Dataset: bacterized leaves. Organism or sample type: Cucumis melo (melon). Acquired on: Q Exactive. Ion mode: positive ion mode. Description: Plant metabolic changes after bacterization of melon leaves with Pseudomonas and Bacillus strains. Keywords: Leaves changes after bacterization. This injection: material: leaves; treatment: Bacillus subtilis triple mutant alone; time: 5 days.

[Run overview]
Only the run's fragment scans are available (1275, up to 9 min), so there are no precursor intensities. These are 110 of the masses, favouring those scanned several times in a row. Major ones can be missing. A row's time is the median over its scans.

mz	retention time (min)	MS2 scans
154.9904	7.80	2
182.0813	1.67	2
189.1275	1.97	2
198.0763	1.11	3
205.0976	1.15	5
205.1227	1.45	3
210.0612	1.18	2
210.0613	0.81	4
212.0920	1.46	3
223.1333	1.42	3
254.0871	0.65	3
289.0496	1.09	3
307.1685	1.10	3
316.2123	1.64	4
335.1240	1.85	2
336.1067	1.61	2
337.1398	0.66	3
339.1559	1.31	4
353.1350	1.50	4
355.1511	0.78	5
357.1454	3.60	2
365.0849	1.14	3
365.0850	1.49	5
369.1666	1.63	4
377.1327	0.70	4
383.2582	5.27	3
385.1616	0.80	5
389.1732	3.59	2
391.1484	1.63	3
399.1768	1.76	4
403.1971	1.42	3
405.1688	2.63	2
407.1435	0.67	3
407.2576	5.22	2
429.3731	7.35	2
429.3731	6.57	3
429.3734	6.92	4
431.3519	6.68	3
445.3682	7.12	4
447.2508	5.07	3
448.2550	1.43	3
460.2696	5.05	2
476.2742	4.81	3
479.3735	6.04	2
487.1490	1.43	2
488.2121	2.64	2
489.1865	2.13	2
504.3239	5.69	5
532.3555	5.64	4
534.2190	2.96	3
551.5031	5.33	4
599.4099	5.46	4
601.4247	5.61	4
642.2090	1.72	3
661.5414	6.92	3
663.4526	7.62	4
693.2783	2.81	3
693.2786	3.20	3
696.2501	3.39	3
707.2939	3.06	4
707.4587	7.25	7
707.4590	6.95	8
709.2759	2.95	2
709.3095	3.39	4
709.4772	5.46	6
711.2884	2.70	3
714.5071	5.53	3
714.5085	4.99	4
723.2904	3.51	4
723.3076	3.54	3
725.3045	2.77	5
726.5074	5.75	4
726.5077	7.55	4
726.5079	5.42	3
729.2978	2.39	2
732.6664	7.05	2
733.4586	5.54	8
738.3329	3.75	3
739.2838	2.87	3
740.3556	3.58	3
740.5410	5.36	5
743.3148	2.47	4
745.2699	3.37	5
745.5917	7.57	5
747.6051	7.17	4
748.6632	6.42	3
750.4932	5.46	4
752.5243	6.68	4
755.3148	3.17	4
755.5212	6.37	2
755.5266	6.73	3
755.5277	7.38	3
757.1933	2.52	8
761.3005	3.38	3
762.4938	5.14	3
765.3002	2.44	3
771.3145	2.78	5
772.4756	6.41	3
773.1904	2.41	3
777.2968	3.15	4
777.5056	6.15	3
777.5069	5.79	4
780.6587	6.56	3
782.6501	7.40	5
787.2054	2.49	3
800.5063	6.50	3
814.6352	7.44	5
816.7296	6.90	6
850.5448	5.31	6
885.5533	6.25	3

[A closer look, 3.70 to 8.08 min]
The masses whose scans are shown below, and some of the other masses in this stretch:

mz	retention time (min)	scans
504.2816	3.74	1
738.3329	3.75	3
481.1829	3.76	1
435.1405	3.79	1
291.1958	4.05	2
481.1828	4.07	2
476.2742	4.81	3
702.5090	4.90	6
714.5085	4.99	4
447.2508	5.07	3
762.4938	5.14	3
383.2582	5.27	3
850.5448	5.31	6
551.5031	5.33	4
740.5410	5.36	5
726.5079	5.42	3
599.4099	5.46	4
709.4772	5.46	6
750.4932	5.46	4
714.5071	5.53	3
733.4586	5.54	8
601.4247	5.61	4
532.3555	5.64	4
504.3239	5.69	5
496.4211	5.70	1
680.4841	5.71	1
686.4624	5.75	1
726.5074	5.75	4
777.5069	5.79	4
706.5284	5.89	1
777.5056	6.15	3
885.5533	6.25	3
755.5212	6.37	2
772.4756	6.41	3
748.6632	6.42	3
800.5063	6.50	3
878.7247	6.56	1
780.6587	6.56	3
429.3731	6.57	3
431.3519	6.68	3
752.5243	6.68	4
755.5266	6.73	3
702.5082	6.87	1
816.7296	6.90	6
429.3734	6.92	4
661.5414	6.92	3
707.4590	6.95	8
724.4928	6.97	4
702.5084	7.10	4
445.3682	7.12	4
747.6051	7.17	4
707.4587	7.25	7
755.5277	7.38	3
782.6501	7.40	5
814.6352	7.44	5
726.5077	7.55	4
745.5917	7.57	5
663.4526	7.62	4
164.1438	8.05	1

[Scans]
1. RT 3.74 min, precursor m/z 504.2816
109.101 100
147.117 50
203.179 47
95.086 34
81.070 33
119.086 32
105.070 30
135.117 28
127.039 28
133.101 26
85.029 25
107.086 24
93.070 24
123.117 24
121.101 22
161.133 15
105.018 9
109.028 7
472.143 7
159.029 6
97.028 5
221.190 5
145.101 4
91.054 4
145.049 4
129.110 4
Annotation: Likely formula C24H38O10 ([M+NH4]+, ion C24H42NO10+). Likely class: Prenol lipids.
Peak assignments: 221.190: C15H25O+ | 203.179: C15H23+ | 161.133: C12H17+ | 159.029: C6H7O5+ | 147.117: C11H15+ | 145.101: C11H13+ | 145.049: C6H9O4+ | 135.117: C10H15+ | 133.101: C10H13+ | 127.039: C6H7O3+ | 123.117: C9H15+ | 121.101: C9H13+ | 119.086: C9H11+ | 109.101: C8H13+ | 109.028: C6H5O2+ | 107.086: C8H11+ | 105.070: C8H9+ | 105.018: C3H5O4+ | 97.028: C5H5O2+ | 95.086: C7H11+ | 93.070: C7H9+ | 91.054: C7H7+ | 85.029: C4H5O2+ | 81.070: C6H9+

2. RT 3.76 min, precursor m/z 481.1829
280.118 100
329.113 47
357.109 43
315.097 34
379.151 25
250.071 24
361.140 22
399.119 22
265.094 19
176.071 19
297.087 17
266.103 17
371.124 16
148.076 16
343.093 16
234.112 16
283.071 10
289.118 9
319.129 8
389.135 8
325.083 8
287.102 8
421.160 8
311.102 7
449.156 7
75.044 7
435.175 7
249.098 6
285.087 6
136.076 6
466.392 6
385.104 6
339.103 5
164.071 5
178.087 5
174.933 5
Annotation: Likely calcium adduct ion: CaC16H33N4O10+.

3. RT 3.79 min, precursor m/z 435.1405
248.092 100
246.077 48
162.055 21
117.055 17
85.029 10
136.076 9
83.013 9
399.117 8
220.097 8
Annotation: Formula C20H22N2O9 ([M+H]+), rings plus double bonds: 11. No structure assigned.
Peak assignments: 248.092: C13H14NO4+ | 246.077: C13H12NO4+ | 220.097: C12H14NO3+ | 162.055: C9H8NO2+ | 136.076: C8H10NO+ | 117.055: C5H9O3+ | 85.029: C4H5O2+ | 83.013: C4H3O2+

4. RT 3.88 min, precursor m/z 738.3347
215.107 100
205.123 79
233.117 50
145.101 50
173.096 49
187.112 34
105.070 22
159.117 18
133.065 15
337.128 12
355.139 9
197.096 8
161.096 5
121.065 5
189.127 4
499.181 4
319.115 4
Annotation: Formula candidates: C36H52NO15+ 0.65. If right, neutral C36H48O15, [M+NH4]+. If C36H52NO15+: fragment formulas: 499.181 C23H31O12+, 355.139 C17H23O8+, 337.128 C17H21O7+, 233.117 C14H17O3+, 215.107 C14H15O2+, 205.123 C13H17O2+, 197.096 C14H13O+, 189.127 C13H17O+, 187.112 C13H15O+, 173.096 C12H13O+, 161.096 C11H13O+, 159.117 C12H15+, 145.101 C11H13+, 133.065 C9H9O+, 121.065 C8H9O+, 105.070 C8H9+.

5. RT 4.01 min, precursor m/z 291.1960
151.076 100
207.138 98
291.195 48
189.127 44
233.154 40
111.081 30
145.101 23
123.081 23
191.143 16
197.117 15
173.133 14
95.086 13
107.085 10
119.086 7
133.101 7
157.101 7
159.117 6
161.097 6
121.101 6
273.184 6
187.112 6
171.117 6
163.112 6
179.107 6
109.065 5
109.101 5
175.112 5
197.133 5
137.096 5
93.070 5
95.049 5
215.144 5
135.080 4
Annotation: Ion formula C18H27O3+; adduct and structure open.
Peak assignments: 291.195: C18H27O3+ precursor | 273.184: C18H25O2+ (loss of H2O) | 233.154: C15H21O2+ (loss of C3H6O) | 207.138: C13H19O2+ (loss of C5H8O) | 197.133: C15H17+ | 197.117: C11H17O3+ (loss of C7H10) | 191.143: C13H19O+ | 189.127: C13H17O+ | 187.112: C13H15O+ | 179.107: C11H15O2+ | 175.112: C12H15O+ | 173.133: C13H17+ | 171.117: C13H15+ | 163.112: C11H15O+ | 161.097: C11H13O+ | 159.117: C12H15+ | 157.101: C12H13+ | 151.076: C9H11O2+ | 145.101: C11H13+ | 137.096: C9H13O+ | 135.080: C9H11O+ | 133.101: C10H13+ | 123.081: C8H11O+ | 121.101: C9H13+ | 119.086: C9H11+ | 111.081: C7H11O+ | 109.101: C8H13+ | 109.065: C7H9O+ | 107.085: C8H11+ | 95.086: C7H11+ | 95.049: C6H7O+ | 93.070: C7H9+

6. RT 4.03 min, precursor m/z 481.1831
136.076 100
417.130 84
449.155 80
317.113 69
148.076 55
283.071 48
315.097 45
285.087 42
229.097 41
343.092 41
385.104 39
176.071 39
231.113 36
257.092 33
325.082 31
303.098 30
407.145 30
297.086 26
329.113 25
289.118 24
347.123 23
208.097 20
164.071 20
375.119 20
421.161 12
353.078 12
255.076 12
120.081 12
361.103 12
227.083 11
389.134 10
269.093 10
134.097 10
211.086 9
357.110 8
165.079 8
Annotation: Likely metal adduct ion.

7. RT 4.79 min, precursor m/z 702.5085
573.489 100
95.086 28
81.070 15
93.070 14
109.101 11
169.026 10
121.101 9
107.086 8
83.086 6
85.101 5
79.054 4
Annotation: Ion formula C38H73NO8P+; adduct and structure open. Likely class: Glycerophospholipids.
Peak assignments: 573.489: C37H65O4+ | 169.026: C4H10O5P+ | 121.101: C9H13+ | 109.101: C8H13+ | 107.086: C8H11+ | 95.086: C7H11+ | 93.070: C7H9+ | 85.101: C6H13+ | 83.086: C6H11+ | 81.070: C6H9+ | 79.054: C6H7+

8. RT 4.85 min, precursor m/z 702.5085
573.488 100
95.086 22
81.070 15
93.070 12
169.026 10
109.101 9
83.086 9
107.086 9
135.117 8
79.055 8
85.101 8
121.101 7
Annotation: Ion formula C38H73NO8P+; adduct and structure open. Likely class: Glycerophospholipids.
Peak assignments: 573.488: C37H65O4+ | 169.026: C4H10O5P+ | 135.117: C10H15+ | 121.101: C9H13+ | 109.101: C8H13+ | 107.086: C8H11+ | 95.086: C7H11+ | 93.070: C7H9+ | 85.101: C6H13+ | 83.086: C6H11+ | 81.070: C6H9+ | 79.055: C6H7+

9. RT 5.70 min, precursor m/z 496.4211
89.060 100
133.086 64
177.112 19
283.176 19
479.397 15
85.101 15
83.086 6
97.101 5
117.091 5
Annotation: [M+NH4]+ of C26H54O7; a weak lead is 3,6,9,12,15,18-Hexaoxadotriacontan-1-ol, CCCCCCCCCCCCCCOCCOCCOCCOCCOCCOCCO or something close to it.
Peak assignments: 479.397: C26H55O7+ (loss of NH3) | 283.176: C12H27O7+ | 117.091: C6H13O2+ | 97.101: C7H13+ | 85.101: C6H13+ | 83.086: C6H11+

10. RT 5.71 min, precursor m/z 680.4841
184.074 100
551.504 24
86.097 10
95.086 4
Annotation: Ion formula probably C35H71NO9P+.
Peak assignments: 184.074: C5H15NO4P+ | 95.086: C7H11+ | 86.097: C5H12N+

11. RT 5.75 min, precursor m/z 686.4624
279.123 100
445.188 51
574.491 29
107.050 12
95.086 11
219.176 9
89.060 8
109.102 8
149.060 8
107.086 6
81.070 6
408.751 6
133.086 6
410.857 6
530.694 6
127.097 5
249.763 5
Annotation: Likely formula C40H60O8 ([M+NH4]+, ion C40H64NO8+). A better scan would help confirm this.
Peak assignments: 279.123: C15H19O5+ | 149.060: C9H9O2+ | 109.102: C8H13+ | 107.086: C8H11+ | 107.050: C7H7O+ | 95.086: C7H11+ | 81.070: C6H9+
Candidates for C40H60O8 [M+NH4]+, with the chance of each: 0.15 CC(C)(C)c1cc(CCC(=O)OCC2(COC(=O)CCc3cc(C(C)(C)C)c(O)c(C(C)(C)C)c3)COCOC2)cc(C(C)(C)C)c1O (in silico) | 0.04 CC(COC=O)(COC(=O)CCc1cc(C(C)(C)C)c(O)c(C(C)(C)C)c1)COC(=O)CCc1cc(C(C)(C)C)c(O)c(C(C)(C)C)c1 | 0.81 not listed

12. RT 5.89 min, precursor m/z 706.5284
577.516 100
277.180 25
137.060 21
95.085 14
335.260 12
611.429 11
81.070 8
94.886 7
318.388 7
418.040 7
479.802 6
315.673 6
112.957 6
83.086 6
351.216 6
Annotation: By mass alone: 137.060 C8H9O2+, 95.085 C7H11+, 83.086 C6H11+, 81.070 C6H9+.

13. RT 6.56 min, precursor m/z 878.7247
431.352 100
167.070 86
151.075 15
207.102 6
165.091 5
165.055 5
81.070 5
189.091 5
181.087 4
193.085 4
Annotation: Likely formula C28H46O3 ([2M+NH4]+, ion C56H96NO6+). This ion alone may not settle the call.
Peak assignments: 431.352: C28H47O3+ | 207.102: C12H15O3+ | 193.085: C11H13O3+ | 189.091: C12H13O2+ | 181.087: C10H13O3+ | 167.070: C9H11O3+ | 165.091: C10H13O2+ | 165.055: C9H9O3+ | 151.075: C9H11O2+ | 81.070: C6H9+

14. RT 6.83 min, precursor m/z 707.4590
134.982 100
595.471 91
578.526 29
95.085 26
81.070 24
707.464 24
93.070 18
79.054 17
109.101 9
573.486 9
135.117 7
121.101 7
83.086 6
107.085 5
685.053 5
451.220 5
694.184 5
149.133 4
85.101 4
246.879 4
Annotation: Likely formula C38H69O8P ([M+Na]+, ion C38H69NaO8P+).
Peak assignments: 707.464: C38H69NaO8P+ precursor | 573.486: C35H66NaO4+ | 149.133: C11H17+ | 135.117: C10H15+ | 134.982: CH5NaO4P+ | 121.101: C9H13+ | 109.101: C8H13+ | 107.085: C8H11+ | 95.085: C7H11+ | 93.070: C7H9+ | 85.101: C6H13+ | 83.086: C6H11+ | 81.070: C6H9+ | 79.054: C6H7+

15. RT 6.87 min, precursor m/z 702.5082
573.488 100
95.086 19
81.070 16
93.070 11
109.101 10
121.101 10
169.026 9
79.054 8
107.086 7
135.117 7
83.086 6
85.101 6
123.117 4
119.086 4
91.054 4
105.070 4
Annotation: Ion formula C38H73NO8P+; adduct and structure open. Likely class: Glycerophospholipids.
Peak assignments: 573.488: C37H65O4+ | 169.026: C4H10O5P+ | 135.117: C10H15+ | 123.117: C9H15+ | 121.101: C9H13+ | 119.086: C9H11+ | 109.101: C8H13+ | 107.086: C8H11+ | 105.070: C8H9+ | 95.086: C7H11+ | 93.070: C7H9+ | 91.054: C7H7+ | 85.101: C6H13+ | 83.086: C6H11+ | 81.070: C6H9+ | 79.054: C6H7+

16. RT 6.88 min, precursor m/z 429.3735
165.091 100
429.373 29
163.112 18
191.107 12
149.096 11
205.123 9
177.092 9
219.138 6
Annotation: Ion formula C29H49O2+; adduct and structure open.
Peak assignments: 429.373: C29H49O2+ precursor | 219.138: C14H19O2+ | 205.123: C13H17O2+ | 191.107: C12H15O2+ | 177.092: C11H13O2+ | 165.091: C10H13O2+ | 163.112: C11H15O+ | 149.096: C10H13O+

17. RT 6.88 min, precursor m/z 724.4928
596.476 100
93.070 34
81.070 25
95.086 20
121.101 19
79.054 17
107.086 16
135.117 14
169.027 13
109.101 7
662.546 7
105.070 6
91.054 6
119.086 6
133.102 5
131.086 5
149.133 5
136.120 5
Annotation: Ion formula C38H72NNaO8P+; adduct and structure open. This ion alone may not settle the call.
Peak assignments: 149.133: C11H17+ | 135.117: C10H15+ | 133.102: C10H13+ | 131.086: C10H11+ | 121.101: C9H13+ | 119.086: C9H11+ | 109.101: C8H13+ | 107.086: C8H11+ | 105.070: C8H9+ | 95.086: C7H11+ | 93.070: C7H9+ | 91.054: C7H7+ | 81.070: C6H9+ | 79.054: C6H7+

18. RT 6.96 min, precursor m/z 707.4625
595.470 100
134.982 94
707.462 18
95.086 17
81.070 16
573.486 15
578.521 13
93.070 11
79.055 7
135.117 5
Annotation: Likely formula C38H69O8P ([M+Na]+, ion C38H69NaO8P+).
Peak assignments: 707.462: C38H69NaO8P+ precursor | 573.486: C35H66NaO4+ | 135.117: C10H15+ | 134.982: CH5NaO4P+ | 95.086: C7H11+ | 93.070: C7H9+ | 81.070: C6H9+ | 79.055: C6H7+

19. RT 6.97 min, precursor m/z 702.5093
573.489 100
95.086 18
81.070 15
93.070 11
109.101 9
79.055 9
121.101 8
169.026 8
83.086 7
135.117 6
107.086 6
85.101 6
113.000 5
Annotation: Ion formula C38H73NO8P+; adduct and structure open.
Peak assignments: 573.489: C37H65O4+ | 169.026: C4H10O5P+ | 135.117: C10H15+ | 121.101: C9H13+ | 113.000: CH6O4P+ | 109.101: C8H13+ | 107.086: C8H11+ | 95.086: C7H11+ | 93.070: C7H9+ | 85.101: C6H13+ | 83.086: C6H11+ | 81.070: C6H9+ | 79.055: C6H7+

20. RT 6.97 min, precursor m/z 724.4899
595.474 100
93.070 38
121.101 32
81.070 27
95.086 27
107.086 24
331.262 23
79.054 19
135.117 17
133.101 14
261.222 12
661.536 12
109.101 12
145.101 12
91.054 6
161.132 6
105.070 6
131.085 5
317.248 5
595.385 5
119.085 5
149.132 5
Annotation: Ion formula C38H72NNaO8P+; adduct and structure open. This ion alone may not settle the call.
Peak assignments: 595.474: C35H66NO4P+• | 317.248: C21H33O2+ | 261.222: C18H29O+ | 161.132: C12H17+ | 149.132: C11H17+ | 145.101: C11H13+ | 135.117: C10H15+ | 133.101: C10H13+ | 131.085: C10H11+ | 121.101: C9H13+ | 119.085: C9H11+ | 109.101: C8H13+ | 107.086: C8H11+ | 105.070: C8H9+ | 95.086: C7H11+ | 93.070: C7H9+ | 91.054: C7H7+ | 81.070: C6H9+ | 79.054: C6H7+

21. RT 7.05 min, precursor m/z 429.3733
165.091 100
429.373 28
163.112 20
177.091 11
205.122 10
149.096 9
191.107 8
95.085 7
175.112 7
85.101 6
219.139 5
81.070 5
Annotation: Ion formula C29H49O2+; adduct and structure open.
Peak assignments: 429.373: C29H49O2+ precursor | 219.139: C14H19O2+ | 205.122: C13H17O2+ | 191.107: C12H15O2+ | 177.091: C11H13O2+ | 175.112: C12H15O+ | 165.091: C10H13O2+ | 163.112: C11H15O+ | 149.096: C10H13O+ | 95.085: C7H11+ | 85.101: C6H13+ | 81.070: C6H9+

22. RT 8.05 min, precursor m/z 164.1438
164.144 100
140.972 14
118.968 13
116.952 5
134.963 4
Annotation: Ion formula probably C11H18N+.

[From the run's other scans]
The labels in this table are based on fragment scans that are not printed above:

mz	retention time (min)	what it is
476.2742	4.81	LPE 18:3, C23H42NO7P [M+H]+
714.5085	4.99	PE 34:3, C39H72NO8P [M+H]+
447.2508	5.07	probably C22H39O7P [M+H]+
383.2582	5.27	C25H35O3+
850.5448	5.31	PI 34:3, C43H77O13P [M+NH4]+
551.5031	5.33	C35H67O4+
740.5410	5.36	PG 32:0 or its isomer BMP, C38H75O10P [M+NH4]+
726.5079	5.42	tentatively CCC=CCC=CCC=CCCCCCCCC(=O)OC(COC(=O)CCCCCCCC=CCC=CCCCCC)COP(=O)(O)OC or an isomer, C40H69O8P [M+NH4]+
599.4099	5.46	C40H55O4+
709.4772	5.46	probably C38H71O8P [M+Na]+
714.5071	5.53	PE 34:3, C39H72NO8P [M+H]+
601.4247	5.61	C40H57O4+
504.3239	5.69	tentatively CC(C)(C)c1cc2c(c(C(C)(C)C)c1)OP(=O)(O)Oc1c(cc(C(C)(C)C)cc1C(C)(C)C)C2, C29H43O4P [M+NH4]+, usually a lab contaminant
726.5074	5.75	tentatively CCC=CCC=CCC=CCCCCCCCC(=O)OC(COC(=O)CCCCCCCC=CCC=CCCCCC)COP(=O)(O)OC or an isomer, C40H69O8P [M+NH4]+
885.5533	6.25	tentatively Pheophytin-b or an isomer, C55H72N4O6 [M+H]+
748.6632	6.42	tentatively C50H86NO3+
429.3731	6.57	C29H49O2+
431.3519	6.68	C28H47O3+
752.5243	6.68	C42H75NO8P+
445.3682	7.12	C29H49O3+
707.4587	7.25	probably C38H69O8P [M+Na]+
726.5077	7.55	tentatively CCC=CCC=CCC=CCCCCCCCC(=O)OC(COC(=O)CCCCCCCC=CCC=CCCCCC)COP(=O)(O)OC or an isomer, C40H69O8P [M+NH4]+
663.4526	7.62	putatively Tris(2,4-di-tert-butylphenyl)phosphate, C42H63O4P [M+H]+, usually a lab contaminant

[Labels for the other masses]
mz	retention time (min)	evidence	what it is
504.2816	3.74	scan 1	probably C24H38O10 [M+NH4]+
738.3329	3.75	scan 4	unlabelled
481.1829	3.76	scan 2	probably a calcium adduct ion
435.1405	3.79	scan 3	probably C20H22N2O9 [M+H]+
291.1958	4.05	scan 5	C18H27O3+
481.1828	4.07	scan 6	probably a metal adduct ion
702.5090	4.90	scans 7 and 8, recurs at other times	C38H73NO8P+ (perhaps background, or a peak's tail)
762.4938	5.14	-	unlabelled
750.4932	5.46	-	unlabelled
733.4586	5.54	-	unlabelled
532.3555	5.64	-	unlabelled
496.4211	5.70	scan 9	tentatively 3,6,9,12,15,18-Hexaoxadotriacontan-1-ol or an isomer, C26H54O7 [M+NH4]+, usually a lab contaminant
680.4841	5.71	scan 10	tentatively C35H71NO9P+
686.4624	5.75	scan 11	probably C40H60O8 [M+NH4]+
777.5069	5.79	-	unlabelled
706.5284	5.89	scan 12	unlabelled
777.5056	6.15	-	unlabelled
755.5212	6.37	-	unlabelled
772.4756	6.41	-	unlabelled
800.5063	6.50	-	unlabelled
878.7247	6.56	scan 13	probably C28H46O3 [2M+NH4]+
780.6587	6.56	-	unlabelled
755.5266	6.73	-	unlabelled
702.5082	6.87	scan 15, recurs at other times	C38H73NO8P+ (perhaps background, or a peak's tail)
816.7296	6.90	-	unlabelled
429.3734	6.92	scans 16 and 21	C29H49O2+
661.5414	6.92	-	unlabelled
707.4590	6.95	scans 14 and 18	probably C38H69O8P [M+Na]+
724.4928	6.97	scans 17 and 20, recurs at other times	probably C38H72NNaO8P+ (perhaps background, or a peak's tail)
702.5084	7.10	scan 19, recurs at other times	C38H73NO8P+ (perhaps background, or a peak's tail)
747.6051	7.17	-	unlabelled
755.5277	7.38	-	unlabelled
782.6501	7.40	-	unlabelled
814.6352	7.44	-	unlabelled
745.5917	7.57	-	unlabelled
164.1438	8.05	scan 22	tentatively C11H18N+